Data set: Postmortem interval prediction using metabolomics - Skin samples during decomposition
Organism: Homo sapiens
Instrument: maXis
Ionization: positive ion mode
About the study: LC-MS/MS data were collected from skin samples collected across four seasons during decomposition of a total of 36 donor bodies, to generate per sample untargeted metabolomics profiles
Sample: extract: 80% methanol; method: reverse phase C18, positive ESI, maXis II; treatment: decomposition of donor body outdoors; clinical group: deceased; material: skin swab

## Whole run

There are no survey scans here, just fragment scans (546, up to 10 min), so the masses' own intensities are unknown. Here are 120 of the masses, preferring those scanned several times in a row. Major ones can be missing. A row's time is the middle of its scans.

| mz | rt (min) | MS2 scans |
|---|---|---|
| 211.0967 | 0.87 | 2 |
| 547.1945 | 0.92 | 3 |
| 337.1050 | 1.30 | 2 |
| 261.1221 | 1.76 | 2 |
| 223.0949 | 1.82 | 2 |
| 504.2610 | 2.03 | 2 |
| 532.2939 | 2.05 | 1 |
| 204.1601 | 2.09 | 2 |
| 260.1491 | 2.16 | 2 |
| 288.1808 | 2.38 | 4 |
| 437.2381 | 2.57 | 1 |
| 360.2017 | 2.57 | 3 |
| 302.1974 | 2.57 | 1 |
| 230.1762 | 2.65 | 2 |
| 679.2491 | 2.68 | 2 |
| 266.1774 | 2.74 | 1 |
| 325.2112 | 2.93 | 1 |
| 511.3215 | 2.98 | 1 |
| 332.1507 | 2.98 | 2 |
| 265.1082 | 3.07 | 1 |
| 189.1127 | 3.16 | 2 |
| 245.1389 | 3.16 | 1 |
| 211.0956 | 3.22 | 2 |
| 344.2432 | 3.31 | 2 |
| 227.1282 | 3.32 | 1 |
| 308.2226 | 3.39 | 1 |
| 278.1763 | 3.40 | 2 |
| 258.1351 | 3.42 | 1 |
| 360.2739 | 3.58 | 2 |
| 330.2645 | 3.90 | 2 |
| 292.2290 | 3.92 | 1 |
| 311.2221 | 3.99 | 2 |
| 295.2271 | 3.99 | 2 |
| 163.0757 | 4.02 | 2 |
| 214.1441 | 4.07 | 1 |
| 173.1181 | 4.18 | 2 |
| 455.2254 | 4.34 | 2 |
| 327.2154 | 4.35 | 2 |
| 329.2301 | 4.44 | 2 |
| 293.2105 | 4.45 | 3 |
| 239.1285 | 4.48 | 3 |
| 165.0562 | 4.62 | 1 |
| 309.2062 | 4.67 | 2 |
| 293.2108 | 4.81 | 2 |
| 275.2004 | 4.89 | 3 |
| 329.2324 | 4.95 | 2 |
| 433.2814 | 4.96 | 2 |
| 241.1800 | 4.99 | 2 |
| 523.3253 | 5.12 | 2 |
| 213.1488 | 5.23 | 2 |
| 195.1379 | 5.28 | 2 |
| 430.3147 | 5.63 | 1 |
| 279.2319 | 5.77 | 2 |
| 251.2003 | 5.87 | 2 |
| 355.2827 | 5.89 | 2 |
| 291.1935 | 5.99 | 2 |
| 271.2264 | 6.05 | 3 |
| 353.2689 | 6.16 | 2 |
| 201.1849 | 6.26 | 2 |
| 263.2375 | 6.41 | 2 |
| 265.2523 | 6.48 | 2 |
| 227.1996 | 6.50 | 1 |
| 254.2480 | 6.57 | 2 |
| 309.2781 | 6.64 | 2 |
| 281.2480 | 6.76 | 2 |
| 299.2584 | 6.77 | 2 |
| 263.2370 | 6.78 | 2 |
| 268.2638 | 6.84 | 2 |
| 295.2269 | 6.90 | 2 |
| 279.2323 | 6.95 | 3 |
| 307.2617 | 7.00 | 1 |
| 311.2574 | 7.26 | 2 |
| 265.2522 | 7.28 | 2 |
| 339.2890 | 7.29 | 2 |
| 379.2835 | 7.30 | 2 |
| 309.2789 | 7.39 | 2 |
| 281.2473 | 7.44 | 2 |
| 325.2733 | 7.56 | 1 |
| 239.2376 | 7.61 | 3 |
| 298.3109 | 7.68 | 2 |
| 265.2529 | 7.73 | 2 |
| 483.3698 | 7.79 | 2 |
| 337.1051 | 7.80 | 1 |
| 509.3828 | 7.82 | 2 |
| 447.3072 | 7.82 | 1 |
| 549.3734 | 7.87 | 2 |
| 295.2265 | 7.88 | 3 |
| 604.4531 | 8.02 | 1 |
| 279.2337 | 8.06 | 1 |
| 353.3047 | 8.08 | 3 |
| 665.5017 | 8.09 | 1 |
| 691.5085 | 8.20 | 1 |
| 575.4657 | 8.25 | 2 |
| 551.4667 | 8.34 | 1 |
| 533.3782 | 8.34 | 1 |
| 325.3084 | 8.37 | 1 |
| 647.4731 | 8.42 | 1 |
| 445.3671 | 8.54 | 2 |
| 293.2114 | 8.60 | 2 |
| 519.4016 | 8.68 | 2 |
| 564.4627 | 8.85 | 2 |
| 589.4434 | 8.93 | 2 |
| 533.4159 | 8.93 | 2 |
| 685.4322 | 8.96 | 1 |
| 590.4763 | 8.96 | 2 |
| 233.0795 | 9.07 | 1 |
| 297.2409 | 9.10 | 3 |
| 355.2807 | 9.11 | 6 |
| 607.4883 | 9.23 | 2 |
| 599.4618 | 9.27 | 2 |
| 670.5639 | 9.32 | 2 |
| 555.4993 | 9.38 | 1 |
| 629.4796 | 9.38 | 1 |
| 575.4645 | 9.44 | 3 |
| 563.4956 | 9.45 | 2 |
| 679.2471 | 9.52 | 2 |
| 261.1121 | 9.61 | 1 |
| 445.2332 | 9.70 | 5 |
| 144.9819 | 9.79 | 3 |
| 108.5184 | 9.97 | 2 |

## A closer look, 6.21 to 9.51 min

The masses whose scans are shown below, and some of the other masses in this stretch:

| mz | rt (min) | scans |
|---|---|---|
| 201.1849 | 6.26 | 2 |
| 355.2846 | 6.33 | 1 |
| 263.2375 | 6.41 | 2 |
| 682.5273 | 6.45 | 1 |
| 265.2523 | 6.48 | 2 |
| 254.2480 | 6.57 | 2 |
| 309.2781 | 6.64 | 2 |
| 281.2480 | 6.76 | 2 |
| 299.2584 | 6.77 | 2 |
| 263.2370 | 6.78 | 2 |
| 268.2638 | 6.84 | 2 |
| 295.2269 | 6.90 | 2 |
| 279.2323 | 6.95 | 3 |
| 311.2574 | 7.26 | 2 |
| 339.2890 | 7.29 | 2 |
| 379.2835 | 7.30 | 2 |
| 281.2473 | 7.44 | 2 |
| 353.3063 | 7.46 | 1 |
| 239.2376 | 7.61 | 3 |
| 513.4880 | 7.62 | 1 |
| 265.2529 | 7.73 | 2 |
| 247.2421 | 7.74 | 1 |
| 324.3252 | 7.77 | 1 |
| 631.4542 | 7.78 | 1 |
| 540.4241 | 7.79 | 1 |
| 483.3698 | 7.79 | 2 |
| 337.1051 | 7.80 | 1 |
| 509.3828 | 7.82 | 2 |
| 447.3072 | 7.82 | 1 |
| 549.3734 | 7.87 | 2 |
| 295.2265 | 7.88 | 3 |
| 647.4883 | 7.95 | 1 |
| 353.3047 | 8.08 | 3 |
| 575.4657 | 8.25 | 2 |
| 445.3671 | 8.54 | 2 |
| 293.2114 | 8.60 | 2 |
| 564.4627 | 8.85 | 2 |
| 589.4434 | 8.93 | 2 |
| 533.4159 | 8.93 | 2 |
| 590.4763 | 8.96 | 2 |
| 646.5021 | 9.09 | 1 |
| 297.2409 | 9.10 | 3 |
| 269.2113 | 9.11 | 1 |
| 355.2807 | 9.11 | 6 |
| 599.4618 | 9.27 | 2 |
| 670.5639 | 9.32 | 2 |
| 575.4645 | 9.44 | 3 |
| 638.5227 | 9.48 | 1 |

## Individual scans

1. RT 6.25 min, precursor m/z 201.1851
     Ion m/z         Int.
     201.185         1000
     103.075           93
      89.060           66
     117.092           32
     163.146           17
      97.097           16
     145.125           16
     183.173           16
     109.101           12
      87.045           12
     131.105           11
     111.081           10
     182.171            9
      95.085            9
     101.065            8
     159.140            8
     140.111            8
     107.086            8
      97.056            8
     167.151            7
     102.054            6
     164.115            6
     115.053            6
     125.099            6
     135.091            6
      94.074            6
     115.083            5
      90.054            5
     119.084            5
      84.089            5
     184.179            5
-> C12H25O2+; most likely C12H24O2 as [M+H]+. No structure assigned. Class: Fatty Acyls.
Peak formulas, by exact mass: 87.045: C4H7O2+ (C8H18 lost) | 95.085: C7H11+ | 103.075: C5H11O2+ (C7H14 lost) | 107.086: C8H11+ | 109.101: C8H13+ | 117.092: C6H13O2+ (C6H12 lost) | 131.105: C7H15O2+ (C5H10 lost) | 159.140: C9H19O2+ (C3H6 lost) | 183.173: C12H23O+ (H2O lost) | 201.185: C12H25O2+ (precursor)

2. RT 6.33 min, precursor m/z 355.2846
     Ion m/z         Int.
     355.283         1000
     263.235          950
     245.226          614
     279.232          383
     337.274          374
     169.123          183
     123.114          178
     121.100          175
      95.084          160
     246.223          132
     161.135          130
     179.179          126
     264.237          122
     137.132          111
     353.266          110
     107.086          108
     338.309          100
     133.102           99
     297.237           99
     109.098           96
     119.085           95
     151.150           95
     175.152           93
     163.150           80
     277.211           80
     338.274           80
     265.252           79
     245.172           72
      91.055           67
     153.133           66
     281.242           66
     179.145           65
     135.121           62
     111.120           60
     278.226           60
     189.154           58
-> Level 3: C21H38O4 | [M+H]+ | MG 18:2 or isomer.
Peak formulas, by exact mass: 91.055: C7H7+ | 107.086: C8H11+ | 119.085: C9H11+ | 121.100: C9H13+ | 133.102: C10H13+ | 137.132: C10H17+ | 151.150: C11H19+ | 163.150: C12H19+ (C9H20O4 lost) | 179.145: C12H19O+ (C9H20O3 lost) | 179.179: C13H23+ (C8H16O4 lost) | 245.226: C18H29+ | 263.235: C18H31O+ (C3H8O3 lost) | 265.252: C18H33O+ (C3H6O3 lost) | 337.274: C21H37O3+ (H2O lost) | 355.283: C21H39O4+ (precursor)

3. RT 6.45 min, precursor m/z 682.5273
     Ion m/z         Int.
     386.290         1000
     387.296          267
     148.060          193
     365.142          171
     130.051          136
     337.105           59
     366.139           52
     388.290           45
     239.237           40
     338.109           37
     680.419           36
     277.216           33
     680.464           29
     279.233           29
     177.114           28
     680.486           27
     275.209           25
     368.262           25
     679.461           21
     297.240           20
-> Formula candidates: C39H72NO8+, score 0.11.

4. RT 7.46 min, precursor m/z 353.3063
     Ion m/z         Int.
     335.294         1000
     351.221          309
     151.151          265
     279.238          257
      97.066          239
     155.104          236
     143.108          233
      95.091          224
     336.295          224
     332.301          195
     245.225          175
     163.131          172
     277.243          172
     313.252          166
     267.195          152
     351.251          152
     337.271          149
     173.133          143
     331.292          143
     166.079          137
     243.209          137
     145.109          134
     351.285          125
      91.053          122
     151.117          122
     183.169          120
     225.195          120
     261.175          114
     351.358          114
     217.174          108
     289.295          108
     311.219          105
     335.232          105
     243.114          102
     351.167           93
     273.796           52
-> Mass differences fit H2O to 335.294. Low-mass fragments fit 163.131 C8H19O3+, 143.108 C8H15O2+.

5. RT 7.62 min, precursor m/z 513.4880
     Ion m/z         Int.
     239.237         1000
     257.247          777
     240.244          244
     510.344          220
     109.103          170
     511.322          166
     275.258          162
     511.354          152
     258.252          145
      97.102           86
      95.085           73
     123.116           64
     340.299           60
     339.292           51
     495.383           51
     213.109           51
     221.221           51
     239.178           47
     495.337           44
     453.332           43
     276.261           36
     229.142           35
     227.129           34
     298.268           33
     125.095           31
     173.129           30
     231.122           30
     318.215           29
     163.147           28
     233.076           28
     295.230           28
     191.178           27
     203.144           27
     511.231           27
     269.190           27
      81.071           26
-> Composition C32H65O4+; not identified further.
Peak formulas, by exact mass: 95.085: C7H11+ | 97.102: C7H13+ | 109.103: C8H13+ | 123.116: C9H15+ | 239.237: C16H31O+ | 257.247: C16H33O2+ | 275.258: C16H35O3+

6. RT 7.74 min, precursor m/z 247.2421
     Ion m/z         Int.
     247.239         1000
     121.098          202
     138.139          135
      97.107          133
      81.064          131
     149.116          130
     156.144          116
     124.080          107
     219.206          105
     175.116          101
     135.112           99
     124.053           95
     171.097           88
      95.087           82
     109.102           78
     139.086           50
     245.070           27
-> Low-mass fragments fit 109.102 C8H13+, 95.087 C7H11+.

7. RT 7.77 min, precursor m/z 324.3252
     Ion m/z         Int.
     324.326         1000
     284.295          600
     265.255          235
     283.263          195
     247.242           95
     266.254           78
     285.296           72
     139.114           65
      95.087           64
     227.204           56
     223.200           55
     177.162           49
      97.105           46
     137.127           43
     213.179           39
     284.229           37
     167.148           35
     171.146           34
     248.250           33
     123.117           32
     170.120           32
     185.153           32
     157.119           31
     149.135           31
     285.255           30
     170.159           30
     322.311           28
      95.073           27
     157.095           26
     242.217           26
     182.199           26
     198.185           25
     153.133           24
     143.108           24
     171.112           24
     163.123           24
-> Tentative composition C21H42NO+.
Peak formulas, by exact mass: 95.087: C7H11+ | 123.117: C9H15+ | 177.162: C13H21+ | 198.185: C12H24NO+ (C9H18 lost) | 247.242: C18H31+ | 265.255: C18H33O+ (C3H9N lost) | 284.295: C18H38NO+ (C3H4 lost) | 324.326: C21H42NO+ (precursor)

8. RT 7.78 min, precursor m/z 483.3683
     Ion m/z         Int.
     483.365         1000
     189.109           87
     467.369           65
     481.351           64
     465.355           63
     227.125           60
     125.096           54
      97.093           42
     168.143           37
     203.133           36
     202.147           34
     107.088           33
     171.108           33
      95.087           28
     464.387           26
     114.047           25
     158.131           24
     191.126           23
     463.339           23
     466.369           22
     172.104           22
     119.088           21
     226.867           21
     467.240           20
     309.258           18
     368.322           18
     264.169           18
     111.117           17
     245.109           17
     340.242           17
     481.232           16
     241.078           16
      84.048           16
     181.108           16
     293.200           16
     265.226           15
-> Tentative composition C28H51O6+. This ion alone may not settle the call.

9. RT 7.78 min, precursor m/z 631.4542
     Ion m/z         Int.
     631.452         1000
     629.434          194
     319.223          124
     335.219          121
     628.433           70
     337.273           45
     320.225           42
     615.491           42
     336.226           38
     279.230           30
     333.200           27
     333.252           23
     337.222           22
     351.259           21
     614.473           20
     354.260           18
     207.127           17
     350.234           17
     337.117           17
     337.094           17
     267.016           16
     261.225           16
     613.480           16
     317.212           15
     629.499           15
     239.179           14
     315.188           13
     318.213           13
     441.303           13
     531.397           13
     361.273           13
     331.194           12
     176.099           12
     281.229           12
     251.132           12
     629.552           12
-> Tentative composition C36H64NaO7+. The call may need more than this one scan.

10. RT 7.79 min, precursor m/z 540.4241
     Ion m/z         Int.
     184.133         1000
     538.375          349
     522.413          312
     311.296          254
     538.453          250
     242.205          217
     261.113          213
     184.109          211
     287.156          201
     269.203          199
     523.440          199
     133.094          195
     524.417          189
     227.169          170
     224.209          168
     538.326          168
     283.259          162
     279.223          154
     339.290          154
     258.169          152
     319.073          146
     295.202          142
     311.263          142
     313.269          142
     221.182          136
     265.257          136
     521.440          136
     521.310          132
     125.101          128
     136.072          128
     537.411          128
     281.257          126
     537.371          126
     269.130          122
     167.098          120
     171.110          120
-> Tentative composition C31H58NO6+.

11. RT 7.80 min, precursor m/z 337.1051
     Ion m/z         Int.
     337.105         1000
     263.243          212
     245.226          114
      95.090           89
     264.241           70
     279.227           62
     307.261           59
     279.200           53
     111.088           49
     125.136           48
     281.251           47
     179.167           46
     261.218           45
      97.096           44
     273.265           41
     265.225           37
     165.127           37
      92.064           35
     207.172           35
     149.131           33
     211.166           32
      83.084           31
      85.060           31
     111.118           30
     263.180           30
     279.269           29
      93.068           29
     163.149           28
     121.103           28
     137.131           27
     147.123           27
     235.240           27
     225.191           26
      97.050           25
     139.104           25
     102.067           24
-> Tentative composition C18H18NaO5+. This ion alone may not settle the call.

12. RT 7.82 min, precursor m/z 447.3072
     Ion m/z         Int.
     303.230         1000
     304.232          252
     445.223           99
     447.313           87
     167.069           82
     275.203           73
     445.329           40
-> Tentative composition C25H44NaO5+.
Peak formulas, by exact mass: 275.203: C18H27O2+ | 447.313: C25H44NaO5+ (precursor)

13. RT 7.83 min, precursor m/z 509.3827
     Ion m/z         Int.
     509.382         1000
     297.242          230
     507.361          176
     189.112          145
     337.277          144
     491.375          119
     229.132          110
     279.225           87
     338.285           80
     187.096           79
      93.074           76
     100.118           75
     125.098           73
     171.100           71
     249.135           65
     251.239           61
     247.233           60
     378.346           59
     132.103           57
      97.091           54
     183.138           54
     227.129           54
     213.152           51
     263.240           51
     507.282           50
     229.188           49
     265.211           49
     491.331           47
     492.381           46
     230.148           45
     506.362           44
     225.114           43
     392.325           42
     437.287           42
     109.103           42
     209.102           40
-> Tentative composition C30H53O6+. This scan alone may not settle the call.
Peak formulas, by exact mass: 109.103: C8H13+ | 171.100: C9H15O3+ | 183.138: C11H19O2+ | 187.096: C9H15O4+ | 189.112: C9H17O4+ | 209.102: C8H17O6+ | 225.114: C12H17O4+ | 227.129: C12H19O4+ | 249.135: C11H21O6+ | 251.239: C17H31O+ | 263.240: C18H31O+ | 297.242: C18H33O3+ | 337.277: C21H37O3+ (C9H16O3 lost) | 437.287: C25H41O6+ (C5H12 lost) | 491.375: C30H51O5+ (H2O lost) | 509.382: C30H53O6+ (precursor)

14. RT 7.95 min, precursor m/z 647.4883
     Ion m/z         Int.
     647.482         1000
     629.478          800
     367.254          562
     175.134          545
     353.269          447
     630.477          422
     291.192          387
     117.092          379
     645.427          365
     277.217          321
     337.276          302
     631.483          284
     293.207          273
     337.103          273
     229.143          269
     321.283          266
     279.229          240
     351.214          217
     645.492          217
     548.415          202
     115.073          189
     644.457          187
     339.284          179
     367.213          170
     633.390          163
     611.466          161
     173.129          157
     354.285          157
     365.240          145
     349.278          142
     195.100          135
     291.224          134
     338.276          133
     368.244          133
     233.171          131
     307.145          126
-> Formula candidates: C34H67N2O9+, score 0.20; C40H63N4O3+, score 0.10. Mass differences fit H2O to 629.478, 2 H2O to 611.466.

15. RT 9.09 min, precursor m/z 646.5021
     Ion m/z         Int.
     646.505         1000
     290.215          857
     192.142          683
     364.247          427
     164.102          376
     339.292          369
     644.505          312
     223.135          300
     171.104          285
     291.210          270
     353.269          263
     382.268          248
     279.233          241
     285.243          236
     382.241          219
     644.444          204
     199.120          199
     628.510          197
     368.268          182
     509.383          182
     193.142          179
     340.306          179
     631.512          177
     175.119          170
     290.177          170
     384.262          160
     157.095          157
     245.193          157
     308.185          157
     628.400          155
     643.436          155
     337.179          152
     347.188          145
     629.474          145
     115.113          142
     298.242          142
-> Mass differences fit NH3 to 629.474. Low-mass fragments fit 115.113 C7H15O+.

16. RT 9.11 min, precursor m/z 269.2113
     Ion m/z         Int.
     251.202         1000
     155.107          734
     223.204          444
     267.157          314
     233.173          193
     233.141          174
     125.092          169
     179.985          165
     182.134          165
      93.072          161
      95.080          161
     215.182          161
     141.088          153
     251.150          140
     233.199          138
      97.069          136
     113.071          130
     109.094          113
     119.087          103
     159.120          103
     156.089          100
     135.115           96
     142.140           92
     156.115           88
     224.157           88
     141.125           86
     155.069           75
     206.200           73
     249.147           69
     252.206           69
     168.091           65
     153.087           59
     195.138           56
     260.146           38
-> Tentative composition C16H29O3+.

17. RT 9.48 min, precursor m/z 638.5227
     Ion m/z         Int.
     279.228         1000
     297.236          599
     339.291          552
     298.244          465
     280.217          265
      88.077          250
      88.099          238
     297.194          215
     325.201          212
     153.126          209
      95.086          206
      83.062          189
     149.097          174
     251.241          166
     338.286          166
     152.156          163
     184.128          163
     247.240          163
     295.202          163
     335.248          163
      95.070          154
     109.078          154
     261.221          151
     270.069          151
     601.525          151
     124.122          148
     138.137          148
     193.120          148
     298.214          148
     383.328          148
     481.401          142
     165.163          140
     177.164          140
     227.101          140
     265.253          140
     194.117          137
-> Low-mass fragments fit 95.086 C7H11+, 88.077 C4H10NO+, 83.062 C4H7N2+.

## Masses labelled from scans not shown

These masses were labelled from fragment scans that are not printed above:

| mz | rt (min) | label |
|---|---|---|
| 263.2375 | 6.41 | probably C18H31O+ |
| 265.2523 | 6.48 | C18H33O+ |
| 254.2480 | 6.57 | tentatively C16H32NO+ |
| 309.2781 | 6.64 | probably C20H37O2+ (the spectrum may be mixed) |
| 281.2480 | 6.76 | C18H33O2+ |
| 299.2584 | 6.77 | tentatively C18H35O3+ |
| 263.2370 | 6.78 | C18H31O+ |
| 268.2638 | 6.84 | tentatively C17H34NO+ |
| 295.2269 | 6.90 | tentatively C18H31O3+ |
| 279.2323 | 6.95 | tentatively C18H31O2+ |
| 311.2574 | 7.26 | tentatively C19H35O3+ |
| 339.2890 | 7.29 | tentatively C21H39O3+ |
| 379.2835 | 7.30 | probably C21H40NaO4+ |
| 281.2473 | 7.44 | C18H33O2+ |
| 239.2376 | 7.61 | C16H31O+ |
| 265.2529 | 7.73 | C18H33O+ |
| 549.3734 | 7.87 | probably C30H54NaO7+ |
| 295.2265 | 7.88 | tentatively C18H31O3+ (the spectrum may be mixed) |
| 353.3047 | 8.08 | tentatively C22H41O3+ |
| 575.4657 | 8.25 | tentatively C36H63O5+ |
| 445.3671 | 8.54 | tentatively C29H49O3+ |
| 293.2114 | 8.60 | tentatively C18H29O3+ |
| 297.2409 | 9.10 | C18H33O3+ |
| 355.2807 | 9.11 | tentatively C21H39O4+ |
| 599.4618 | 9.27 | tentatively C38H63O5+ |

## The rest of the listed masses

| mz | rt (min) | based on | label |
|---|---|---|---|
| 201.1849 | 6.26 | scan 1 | probably C12H24O2 [M+H]+ |
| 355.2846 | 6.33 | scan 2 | tentatively MG 18:2 or an isomer, C21H38O4 [M+H]+ |
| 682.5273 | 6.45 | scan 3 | unknown |
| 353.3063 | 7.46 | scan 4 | unknown |
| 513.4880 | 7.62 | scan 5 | C32H65O4+ |
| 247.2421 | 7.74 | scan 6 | unknown |
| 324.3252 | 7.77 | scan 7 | tentatively C21H42NO+ |
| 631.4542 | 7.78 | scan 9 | tentatively C36H64NaO7+ |
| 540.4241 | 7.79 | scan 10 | tentatively C31H58NO6+ |
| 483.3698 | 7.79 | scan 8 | tentatively C28H51O6+ |
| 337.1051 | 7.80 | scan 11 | tentatively C18H18NaO5+ |
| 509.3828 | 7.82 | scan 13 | tentatively C30H53O6+ |
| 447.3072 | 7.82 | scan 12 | tentatively C25H44NaO5+ |
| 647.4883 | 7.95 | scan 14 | unknown |
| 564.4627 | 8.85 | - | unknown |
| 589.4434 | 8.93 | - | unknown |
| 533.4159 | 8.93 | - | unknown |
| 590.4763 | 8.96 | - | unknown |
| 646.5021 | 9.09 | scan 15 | unknown |
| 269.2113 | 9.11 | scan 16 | tentatively C16H29O3+ |
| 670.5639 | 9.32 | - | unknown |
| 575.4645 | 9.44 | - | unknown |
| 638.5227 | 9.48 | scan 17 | unknown |